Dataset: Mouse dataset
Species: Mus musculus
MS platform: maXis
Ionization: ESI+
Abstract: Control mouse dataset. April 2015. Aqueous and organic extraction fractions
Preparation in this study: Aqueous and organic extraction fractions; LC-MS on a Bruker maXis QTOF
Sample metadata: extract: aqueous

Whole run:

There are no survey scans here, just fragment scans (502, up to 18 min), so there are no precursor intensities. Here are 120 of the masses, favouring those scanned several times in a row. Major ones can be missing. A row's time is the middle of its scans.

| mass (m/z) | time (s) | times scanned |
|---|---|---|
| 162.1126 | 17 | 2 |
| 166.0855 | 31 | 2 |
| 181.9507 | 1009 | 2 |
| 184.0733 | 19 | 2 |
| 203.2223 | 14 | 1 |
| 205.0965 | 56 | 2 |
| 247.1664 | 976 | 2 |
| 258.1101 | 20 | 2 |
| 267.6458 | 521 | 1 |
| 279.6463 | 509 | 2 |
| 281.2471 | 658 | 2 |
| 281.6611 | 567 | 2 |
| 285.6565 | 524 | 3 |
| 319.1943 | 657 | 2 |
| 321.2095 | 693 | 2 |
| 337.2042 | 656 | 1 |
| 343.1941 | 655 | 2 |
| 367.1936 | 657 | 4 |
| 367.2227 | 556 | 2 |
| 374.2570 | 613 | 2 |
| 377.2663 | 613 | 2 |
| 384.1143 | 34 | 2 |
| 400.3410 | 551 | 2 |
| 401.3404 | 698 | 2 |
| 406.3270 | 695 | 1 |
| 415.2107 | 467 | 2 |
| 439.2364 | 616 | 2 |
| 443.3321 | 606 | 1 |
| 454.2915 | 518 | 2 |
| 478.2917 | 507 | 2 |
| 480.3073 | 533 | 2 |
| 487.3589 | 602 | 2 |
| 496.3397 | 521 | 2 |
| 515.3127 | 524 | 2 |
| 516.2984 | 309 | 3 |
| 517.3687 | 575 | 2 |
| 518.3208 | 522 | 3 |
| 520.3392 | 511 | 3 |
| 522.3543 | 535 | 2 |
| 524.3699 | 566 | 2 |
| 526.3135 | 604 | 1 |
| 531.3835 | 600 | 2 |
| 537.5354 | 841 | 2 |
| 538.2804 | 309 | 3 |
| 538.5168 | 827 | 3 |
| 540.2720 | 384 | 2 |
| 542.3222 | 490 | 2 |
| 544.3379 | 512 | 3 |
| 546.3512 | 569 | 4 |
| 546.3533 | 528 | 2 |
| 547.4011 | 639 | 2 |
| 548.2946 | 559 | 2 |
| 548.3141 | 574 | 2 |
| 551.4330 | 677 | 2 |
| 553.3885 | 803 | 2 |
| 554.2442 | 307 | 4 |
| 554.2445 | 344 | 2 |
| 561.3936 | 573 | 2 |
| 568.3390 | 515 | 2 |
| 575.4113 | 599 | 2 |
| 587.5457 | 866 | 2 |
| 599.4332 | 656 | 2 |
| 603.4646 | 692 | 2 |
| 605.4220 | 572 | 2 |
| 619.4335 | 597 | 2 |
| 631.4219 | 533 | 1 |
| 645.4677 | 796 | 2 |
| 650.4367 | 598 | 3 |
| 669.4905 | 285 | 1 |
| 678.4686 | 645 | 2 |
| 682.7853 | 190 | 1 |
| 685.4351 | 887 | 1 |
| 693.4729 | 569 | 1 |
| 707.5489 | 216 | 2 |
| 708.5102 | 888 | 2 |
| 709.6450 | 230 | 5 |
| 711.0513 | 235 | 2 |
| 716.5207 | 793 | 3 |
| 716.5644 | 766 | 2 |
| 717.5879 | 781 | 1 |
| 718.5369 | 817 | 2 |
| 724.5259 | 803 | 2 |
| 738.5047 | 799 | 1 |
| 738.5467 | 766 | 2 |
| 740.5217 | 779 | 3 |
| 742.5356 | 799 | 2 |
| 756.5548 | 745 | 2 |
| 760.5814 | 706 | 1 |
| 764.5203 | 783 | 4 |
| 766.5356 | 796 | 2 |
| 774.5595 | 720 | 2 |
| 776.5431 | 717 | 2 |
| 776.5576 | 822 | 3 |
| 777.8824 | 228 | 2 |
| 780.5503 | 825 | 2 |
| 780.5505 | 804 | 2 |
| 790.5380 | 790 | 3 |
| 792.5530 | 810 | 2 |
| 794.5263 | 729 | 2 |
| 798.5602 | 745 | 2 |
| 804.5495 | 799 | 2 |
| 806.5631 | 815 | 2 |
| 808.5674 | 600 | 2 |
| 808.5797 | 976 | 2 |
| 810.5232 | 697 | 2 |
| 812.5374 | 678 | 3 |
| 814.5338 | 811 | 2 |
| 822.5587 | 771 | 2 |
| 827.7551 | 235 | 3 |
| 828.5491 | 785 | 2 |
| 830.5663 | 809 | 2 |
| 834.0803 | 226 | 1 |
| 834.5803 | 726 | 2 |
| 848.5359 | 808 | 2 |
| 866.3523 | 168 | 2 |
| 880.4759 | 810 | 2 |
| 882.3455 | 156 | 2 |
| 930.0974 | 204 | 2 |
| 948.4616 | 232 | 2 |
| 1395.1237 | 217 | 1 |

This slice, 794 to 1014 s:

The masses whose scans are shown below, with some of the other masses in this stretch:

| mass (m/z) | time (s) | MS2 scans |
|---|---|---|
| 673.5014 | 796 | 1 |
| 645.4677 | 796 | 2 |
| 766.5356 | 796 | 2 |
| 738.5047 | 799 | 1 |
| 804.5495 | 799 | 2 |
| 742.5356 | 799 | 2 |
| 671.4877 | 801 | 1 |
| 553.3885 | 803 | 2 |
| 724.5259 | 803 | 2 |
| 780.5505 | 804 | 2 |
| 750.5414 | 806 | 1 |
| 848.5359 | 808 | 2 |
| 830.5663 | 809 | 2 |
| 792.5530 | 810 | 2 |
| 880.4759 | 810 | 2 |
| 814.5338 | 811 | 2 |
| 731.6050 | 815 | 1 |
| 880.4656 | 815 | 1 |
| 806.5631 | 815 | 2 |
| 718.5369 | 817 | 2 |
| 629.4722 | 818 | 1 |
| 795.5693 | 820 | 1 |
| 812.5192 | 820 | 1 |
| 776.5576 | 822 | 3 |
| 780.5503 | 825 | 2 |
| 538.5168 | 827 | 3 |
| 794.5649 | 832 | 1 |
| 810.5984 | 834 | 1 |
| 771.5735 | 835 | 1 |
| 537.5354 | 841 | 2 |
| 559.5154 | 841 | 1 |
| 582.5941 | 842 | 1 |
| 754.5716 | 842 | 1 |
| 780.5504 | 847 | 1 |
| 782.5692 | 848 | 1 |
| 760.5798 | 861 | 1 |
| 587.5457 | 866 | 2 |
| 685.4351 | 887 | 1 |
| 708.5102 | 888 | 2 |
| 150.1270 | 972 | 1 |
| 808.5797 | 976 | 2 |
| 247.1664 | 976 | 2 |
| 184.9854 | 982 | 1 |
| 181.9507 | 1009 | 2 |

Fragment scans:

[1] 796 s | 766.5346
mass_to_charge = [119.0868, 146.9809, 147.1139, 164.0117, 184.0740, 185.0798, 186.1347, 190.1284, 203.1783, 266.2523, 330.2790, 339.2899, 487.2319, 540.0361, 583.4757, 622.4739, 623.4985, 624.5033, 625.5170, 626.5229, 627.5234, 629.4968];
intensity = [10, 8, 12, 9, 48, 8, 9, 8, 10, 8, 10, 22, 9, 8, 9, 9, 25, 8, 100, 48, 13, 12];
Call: Composition C43H77NO8P+; not identified further. Estimated probability 0.95. Likely class: Glycerophospholipids.

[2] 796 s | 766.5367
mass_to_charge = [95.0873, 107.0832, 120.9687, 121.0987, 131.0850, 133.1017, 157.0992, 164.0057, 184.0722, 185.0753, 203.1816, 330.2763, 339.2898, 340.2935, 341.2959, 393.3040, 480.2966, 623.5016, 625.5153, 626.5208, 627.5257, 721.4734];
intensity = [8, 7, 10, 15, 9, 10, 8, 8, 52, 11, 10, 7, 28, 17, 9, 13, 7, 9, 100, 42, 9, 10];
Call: Precursor loses C2H8NO4P to 625.5153. Composition C43H77NO8P+; not identified further. Estimated probability 0.99. Likely class: Glycerophospholipids.

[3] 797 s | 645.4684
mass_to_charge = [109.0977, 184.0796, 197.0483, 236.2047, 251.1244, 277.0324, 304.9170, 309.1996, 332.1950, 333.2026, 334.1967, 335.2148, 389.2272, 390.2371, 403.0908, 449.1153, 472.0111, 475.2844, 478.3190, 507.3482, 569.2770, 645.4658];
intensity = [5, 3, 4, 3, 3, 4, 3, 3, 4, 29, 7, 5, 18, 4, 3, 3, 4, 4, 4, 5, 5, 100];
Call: Tentative composition C37H66NaO7+.

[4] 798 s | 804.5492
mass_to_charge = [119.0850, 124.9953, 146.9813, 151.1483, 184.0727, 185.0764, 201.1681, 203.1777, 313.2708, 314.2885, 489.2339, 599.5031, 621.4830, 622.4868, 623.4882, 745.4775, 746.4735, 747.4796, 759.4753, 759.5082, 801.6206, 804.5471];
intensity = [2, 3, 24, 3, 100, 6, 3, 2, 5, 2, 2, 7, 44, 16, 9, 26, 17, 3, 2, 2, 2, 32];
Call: Composition C44H80NNaO8P+; not identified further. Estimated probability 0.98. Likely class: Glycerophospholipids.

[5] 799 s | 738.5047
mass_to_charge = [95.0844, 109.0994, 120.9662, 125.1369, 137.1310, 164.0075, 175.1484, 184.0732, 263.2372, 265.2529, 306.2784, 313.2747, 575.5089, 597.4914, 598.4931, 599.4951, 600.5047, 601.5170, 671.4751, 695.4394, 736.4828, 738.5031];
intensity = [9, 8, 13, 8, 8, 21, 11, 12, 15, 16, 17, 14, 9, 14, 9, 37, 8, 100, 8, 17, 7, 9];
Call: Tentative composition C41H73NO8P+. Estimated probability 0.83. Likely class: Glycerophospholipids.

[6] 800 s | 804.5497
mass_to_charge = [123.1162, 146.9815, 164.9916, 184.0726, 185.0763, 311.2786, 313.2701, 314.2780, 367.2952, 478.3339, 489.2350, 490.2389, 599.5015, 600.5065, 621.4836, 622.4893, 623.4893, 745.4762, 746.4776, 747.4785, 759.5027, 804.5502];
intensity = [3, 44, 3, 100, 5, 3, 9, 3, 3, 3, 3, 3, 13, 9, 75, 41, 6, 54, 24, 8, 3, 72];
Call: Composition C44H80NNaO8P+; not identified further. Estimated probability 0.98. Likely class: Glycerophospholipids.

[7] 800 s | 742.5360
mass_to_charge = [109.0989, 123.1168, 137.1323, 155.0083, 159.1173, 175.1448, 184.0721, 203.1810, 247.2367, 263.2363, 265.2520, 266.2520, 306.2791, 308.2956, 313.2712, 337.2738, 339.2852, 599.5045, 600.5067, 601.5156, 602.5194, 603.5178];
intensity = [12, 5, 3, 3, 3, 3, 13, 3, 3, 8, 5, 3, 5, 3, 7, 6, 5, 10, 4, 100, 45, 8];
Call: Composition C41H77NO8P+; not identified further. Estimated probability 1.00. Likely class: Glycerophospholipids.

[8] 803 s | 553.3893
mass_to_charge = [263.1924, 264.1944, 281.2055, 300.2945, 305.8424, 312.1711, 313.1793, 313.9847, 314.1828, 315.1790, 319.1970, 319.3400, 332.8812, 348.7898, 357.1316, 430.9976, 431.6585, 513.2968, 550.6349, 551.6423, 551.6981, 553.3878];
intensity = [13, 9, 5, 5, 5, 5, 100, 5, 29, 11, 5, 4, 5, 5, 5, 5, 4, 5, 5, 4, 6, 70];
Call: Tentative composition C30H58NaO5S+. This scan alone may not settle the call. Estimated probability 0.68.
Possible structures for C30H58O5S [M+Na]+ (probability): Didodecyl 3,3'-sulphinylbispropionate, CCCCCCCCCCCCOC(=O)CC[S+]([O-])CCC(=O)OCCCCCCCCCCCC, p=24% | something else, p=76%

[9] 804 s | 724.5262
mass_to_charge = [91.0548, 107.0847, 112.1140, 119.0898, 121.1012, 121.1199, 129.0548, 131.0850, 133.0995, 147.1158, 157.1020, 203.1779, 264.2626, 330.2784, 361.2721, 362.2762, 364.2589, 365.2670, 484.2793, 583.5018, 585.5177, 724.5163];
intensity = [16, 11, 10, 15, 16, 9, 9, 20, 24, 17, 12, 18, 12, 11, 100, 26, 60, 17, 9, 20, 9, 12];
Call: C41H75NO7P+; most likely C41H74NO7P as [M+H]+. No structure assigned. Estimated probability 0.98. Likely class: Glycerophospholipids.

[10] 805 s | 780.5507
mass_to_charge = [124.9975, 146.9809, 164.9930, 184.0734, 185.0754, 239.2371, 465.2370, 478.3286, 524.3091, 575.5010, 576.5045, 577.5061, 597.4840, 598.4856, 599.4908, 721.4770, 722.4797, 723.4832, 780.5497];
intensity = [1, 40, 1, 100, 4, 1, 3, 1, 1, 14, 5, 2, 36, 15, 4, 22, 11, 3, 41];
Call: Precursor loses C3H9N to 721.4770. Tentative composition C42H80NNaO8P+. Estimated probability 0.62. Likely class: Glycerophospholipids.

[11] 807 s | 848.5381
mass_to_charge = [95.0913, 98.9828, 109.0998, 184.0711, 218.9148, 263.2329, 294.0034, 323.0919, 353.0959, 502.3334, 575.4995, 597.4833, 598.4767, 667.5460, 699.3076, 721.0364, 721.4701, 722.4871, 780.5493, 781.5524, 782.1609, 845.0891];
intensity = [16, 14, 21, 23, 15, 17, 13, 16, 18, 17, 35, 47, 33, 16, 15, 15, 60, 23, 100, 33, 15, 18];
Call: Tentative composition C45H80NNaO10P+. Another ion of the same compound would help confirm this. Estimated probability 0.52.

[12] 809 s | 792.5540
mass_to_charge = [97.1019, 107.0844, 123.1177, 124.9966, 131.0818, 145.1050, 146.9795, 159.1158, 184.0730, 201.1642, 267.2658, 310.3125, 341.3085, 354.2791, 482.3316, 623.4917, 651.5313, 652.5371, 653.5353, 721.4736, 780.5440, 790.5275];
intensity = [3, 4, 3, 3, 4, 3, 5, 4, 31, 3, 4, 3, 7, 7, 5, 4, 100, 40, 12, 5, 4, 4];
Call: Composition C45H79NO8P+; not identified further. Estimated probability 1.00. Likely class: Glycerophospholipids.

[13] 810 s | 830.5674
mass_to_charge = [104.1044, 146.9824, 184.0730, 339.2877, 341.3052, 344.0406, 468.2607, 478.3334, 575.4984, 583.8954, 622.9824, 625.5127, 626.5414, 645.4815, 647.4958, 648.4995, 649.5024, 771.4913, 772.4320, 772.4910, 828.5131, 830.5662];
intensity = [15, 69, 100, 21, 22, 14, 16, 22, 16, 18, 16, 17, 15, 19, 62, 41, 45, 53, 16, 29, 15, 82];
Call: Precursor loses C3H9N to 771.4913. Tentative composition C46H82NNaO8P+. Estimated probability 0.58.

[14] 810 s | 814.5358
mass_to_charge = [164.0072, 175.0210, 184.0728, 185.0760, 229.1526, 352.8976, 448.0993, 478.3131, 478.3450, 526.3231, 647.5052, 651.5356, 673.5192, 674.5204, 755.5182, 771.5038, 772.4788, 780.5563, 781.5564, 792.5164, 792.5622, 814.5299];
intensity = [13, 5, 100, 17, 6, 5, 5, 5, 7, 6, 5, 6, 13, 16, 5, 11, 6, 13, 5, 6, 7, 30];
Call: Composition C45H78NNaO8P+; not identified further. Estimated probability 0.98. Likely class: Glycerophospholipids. Another ion of the same compound would help confirm this.

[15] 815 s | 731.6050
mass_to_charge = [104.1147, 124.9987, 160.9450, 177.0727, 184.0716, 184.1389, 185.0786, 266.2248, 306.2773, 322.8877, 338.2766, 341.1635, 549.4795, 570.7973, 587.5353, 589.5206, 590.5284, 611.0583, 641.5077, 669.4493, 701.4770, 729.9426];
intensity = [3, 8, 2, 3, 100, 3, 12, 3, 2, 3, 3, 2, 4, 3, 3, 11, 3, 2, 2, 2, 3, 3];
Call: sphingomyelin; SM 36:1;O2; C41H83N2O6P; [M+H]+. Only the total of carbons and double bonds is known.

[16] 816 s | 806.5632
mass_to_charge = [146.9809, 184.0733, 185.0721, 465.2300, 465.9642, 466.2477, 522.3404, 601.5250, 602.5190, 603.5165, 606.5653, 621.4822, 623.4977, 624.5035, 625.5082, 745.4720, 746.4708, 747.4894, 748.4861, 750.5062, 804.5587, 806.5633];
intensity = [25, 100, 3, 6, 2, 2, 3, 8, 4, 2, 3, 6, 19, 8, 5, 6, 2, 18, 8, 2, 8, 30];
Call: Precursor loses C3H9N to 747.4894. C46H81NO8P+; most likely C46H80NO8P as [M+H]+. No structure assigned. Estimated probability 0.87. Likely class: Glycerophospholipids.

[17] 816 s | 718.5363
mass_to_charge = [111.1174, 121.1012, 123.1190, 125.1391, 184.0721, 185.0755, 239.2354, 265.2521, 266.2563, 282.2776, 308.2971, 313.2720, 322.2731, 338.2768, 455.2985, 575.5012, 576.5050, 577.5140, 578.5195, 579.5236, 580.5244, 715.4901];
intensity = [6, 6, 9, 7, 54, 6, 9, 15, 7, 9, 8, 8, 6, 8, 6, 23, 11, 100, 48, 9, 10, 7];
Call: Composition C39H77NO8P+; not identified further. Estimated probability 0.99. Likely class: Glycerophospholipids.

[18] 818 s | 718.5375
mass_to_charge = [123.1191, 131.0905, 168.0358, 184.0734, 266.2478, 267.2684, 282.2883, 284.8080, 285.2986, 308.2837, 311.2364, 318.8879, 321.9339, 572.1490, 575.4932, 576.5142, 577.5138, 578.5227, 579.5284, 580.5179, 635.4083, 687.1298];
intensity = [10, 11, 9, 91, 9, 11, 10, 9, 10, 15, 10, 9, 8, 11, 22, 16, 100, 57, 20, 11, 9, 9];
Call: Composition C39H77NO8P+; not identified further. Estimated probability 1.00. Likely class: Glycerophospholipids.

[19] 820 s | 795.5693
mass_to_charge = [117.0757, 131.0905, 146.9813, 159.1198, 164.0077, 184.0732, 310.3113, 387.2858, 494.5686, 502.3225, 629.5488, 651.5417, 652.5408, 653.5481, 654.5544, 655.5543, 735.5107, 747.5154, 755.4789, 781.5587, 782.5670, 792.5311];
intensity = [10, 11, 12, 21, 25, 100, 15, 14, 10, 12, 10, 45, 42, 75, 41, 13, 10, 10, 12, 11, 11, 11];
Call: Tentative composition C45H81NO8P+. Estimated probability 0.77. Likely class: Glycerophospholipids. What was isolated is the M+1 isotope of that ion.

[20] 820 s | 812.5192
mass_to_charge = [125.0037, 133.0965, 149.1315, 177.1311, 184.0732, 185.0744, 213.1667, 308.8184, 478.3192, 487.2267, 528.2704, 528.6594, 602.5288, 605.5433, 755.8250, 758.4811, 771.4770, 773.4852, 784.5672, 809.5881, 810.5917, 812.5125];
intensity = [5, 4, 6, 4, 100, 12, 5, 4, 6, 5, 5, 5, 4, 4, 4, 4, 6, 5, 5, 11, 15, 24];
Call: Tentative composition C45H76NNaO8P+. Another ion of the same compound would help confirm this. Estimated probability 0.68.

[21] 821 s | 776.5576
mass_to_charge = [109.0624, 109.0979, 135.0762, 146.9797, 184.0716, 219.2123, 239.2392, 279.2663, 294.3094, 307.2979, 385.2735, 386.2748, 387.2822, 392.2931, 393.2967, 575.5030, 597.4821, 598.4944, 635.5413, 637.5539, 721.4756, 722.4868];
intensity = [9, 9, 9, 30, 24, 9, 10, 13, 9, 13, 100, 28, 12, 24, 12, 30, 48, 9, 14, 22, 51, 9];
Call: Composition C45H79NO7P+; not identified further. Estimated probability 0.96. Likely class: Glycerophospholipids.

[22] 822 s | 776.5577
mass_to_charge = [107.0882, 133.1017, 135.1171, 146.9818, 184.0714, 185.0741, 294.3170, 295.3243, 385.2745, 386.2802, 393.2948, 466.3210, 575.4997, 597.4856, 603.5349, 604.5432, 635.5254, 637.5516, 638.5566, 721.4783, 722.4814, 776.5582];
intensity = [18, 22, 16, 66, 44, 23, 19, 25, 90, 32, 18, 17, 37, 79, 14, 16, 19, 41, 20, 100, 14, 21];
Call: Tentative composition C45H79NO7P+. Estimated probability 0.74. Likely class: Glycerophospholipids.

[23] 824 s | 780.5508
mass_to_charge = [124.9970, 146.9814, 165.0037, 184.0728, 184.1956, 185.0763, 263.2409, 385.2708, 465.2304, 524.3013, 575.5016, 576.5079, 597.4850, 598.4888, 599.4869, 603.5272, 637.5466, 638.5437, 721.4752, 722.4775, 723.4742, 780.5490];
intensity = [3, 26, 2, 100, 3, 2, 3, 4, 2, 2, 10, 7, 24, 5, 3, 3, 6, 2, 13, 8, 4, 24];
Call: Precursor loses C3H9N to 721.4752. Tentative composition C42H80NNaO8P+. Estimated probability 0.62. Likely class: Glycerophospholipids.

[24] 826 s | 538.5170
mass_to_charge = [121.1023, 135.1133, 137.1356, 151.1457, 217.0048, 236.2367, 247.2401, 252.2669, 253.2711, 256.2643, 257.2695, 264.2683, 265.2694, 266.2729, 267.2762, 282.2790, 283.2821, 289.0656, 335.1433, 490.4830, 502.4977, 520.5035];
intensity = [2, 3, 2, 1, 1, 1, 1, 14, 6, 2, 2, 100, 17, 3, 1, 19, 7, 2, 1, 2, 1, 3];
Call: Cer 18:1;O2/16:0, C34H67NO3, [M+H]+; ceramide by its class-specific fragments. Double-bond positions are not determined.

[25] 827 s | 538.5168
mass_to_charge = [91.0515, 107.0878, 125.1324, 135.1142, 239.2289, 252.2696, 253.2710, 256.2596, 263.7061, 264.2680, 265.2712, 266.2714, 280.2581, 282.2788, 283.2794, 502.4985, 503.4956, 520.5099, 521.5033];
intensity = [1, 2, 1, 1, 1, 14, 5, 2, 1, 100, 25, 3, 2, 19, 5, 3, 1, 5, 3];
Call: [M+H]+ of Cer 18:1;O2/16:0, C34H67NO3 (rule-based lipid annotation). Double-bond positions are not determined.

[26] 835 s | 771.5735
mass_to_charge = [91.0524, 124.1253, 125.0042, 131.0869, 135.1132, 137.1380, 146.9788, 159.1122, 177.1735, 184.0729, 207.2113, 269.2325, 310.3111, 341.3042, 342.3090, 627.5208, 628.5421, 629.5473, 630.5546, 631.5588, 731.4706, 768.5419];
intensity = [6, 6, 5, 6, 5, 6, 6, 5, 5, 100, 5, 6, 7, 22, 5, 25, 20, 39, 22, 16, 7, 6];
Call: Precursor loses C2H8NO4P to 630.5546. Tentative composition C43H81NO8P+. What was isolated is the M+1 isotope of that ion. Estimated probability 0.66.

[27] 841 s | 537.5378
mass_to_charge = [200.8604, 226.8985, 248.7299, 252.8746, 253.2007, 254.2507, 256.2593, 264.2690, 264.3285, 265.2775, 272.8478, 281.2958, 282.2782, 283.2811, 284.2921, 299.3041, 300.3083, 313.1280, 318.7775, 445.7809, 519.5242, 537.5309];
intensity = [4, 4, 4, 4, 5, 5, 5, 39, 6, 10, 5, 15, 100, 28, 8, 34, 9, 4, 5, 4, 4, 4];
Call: Tentative composition C34H69N2O2+. Estimated probability 0.63.
Possible structures for C34H68N2O2 [M+H]+ (probability): N-[2-(hexadecanoylamino)ethyl]hexadecanamide, CCCCCCCCCCCCCCCC(=O)NCCNC(=O)CCCCCCCCCCCCCCC, p=33% | N-(2-aminoethyl)-N-hexadecanoylhexadecanamide, CCCCCCCCCCCCCCCC(=O)N(CCN)C(=O)CCCCCCCCCCCCCCC, p=4% | something else, p=63%

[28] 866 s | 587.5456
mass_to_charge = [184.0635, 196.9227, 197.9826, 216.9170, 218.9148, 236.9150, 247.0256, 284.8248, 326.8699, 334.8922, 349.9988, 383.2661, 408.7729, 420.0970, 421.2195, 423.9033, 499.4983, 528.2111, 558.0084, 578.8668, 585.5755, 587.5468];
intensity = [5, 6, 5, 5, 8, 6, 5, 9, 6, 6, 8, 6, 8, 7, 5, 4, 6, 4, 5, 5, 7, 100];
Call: Tentative composition C36H72N2NaO2+. Another ion of the same compound would help confirm this.

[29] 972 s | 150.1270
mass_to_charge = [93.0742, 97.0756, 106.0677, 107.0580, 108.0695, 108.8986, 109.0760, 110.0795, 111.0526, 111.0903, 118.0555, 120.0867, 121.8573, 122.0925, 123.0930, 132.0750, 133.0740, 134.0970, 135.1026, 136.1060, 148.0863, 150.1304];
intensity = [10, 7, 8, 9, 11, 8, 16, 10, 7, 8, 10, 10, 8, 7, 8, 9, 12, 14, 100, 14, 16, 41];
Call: Composition C10H16N+; not identified further. Estimated probability 0.93.

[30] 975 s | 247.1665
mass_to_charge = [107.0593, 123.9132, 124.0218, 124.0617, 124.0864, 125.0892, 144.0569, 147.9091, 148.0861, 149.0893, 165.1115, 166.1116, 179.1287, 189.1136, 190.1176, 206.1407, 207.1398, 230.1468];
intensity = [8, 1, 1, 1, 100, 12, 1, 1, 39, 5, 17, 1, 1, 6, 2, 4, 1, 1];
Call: Tentative composition C12H19N6+. Estimated probability 0.74.

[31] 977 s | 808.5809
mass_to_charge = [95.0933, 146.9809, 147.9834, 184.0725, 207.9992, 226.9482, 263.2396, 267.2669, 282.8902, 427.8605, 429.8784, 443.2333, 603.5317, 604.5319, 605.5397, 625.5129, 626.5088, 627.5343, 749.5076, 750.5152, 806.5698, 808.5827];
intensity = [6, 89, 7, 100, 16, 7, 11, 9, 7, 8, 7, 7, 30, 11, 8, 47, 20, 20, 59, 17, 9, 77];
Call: Precursor loses C3H9N to 749.5076. Likely the lipid PC 38:5 (C46H82NO8P, [M+H]+). Estimated probability 0.88.

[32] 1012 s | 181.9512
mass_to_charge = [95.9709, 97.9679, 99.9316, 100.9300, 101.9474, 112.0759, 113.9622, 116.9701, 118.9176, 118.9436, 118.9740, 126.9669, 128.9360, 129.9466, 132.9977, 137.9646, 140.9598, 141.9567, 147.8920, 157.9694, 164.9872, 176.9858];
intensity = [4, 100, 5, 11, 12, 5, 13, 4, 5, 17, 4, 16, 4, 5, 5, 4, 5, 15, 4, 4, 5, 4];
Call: Reads as inorganic or metal-containing ion. Estimated probability 0.80.

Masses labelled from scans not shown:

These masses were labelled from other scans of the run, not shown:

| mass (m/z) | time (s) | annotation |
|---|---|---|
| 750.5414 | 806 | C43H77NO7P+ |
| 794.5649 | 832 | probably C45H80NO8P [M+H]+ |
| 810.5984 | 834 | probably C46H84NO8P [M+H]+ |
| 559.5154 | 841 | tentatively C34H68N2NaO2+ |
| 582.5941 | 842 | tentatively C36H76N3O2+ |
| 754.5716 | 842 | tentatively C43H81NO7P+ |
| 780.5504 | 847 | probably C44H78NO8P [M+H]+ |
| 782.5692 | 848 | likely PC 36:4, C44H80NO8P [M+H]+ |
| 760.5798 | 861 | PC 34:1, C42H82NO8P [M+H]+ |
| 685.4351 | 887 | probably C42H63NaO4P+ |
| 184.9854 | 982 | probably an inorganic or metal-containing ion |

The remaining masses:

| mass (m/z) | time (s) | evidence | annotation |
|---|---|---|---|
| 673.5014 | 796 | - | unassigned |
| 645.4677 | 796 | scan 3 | tentatively C37H66NaO7+ |
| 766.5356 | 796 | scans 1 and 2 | C43H77NO8P+ |
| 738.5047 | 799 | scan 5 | tentatively C41H73NO8P+ |
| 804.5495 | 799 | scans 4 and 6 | C44H80NNaO8P+ |
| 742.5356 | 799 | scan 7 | C41H77NO8P+ |
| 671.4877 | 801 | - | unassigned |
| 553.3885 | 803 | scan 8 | tentatively C30H58NaO5S+ |
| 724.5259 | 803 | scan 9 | probably C41H74NO7P [M+H]+ |
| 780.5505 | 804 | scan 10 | tentatively C42H80NNaO8P+ |
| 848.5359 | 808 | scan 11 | tentatively C45H80NNaO10P+ |
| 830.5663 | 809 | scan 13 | tentatively C46H82NNaO8P+ |
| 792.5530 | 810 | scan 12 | C45H79NO8P+ |
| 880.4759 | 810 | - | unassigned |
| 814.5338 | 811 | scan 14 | probably C45H78NNaO8P+ |
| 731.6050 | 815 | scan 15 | SM 36:1;O2, C41H83N2O6P [M+H]+ |
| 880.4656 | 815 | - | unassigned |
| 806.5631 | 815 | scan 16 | probably C46H80NO8P [M+H]+ |
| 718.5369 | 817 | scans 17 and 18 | C39H77NO8P+ |
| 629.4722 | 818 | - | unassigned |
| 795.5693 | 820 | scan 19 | perhaps an isotope peak of C45H81NO8P+ |
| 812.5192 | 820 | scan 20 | tentatively C45H76NNaO8P+ |
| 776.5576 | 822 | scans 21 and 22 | C45H79NO7P+ |
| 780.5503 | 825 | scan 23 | tentatively C42H80NNaO8P+ |
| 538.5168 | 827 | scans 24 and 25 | Cer 18:1;O2/16:0, C34H67NO3 [M+H]+ |
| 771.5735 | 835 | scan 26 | perhaps an isotope peak of C43H81NO8P+ |
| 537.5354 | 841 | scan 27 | tentatively C34H69N2O2+ |
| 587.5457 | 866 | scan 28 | tentatively C36H72N2NaO2+ |
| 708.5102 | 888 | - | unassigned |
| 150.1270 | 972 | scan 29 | C10H16N+ |
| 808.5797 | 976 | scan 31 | likely PC 38:5, C46H82NO8P [M+H]+ |
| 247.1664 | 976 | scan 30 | tentatively C12H19N6+ |
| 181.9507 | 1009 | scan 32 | probably an inorganic or metal-containing ion |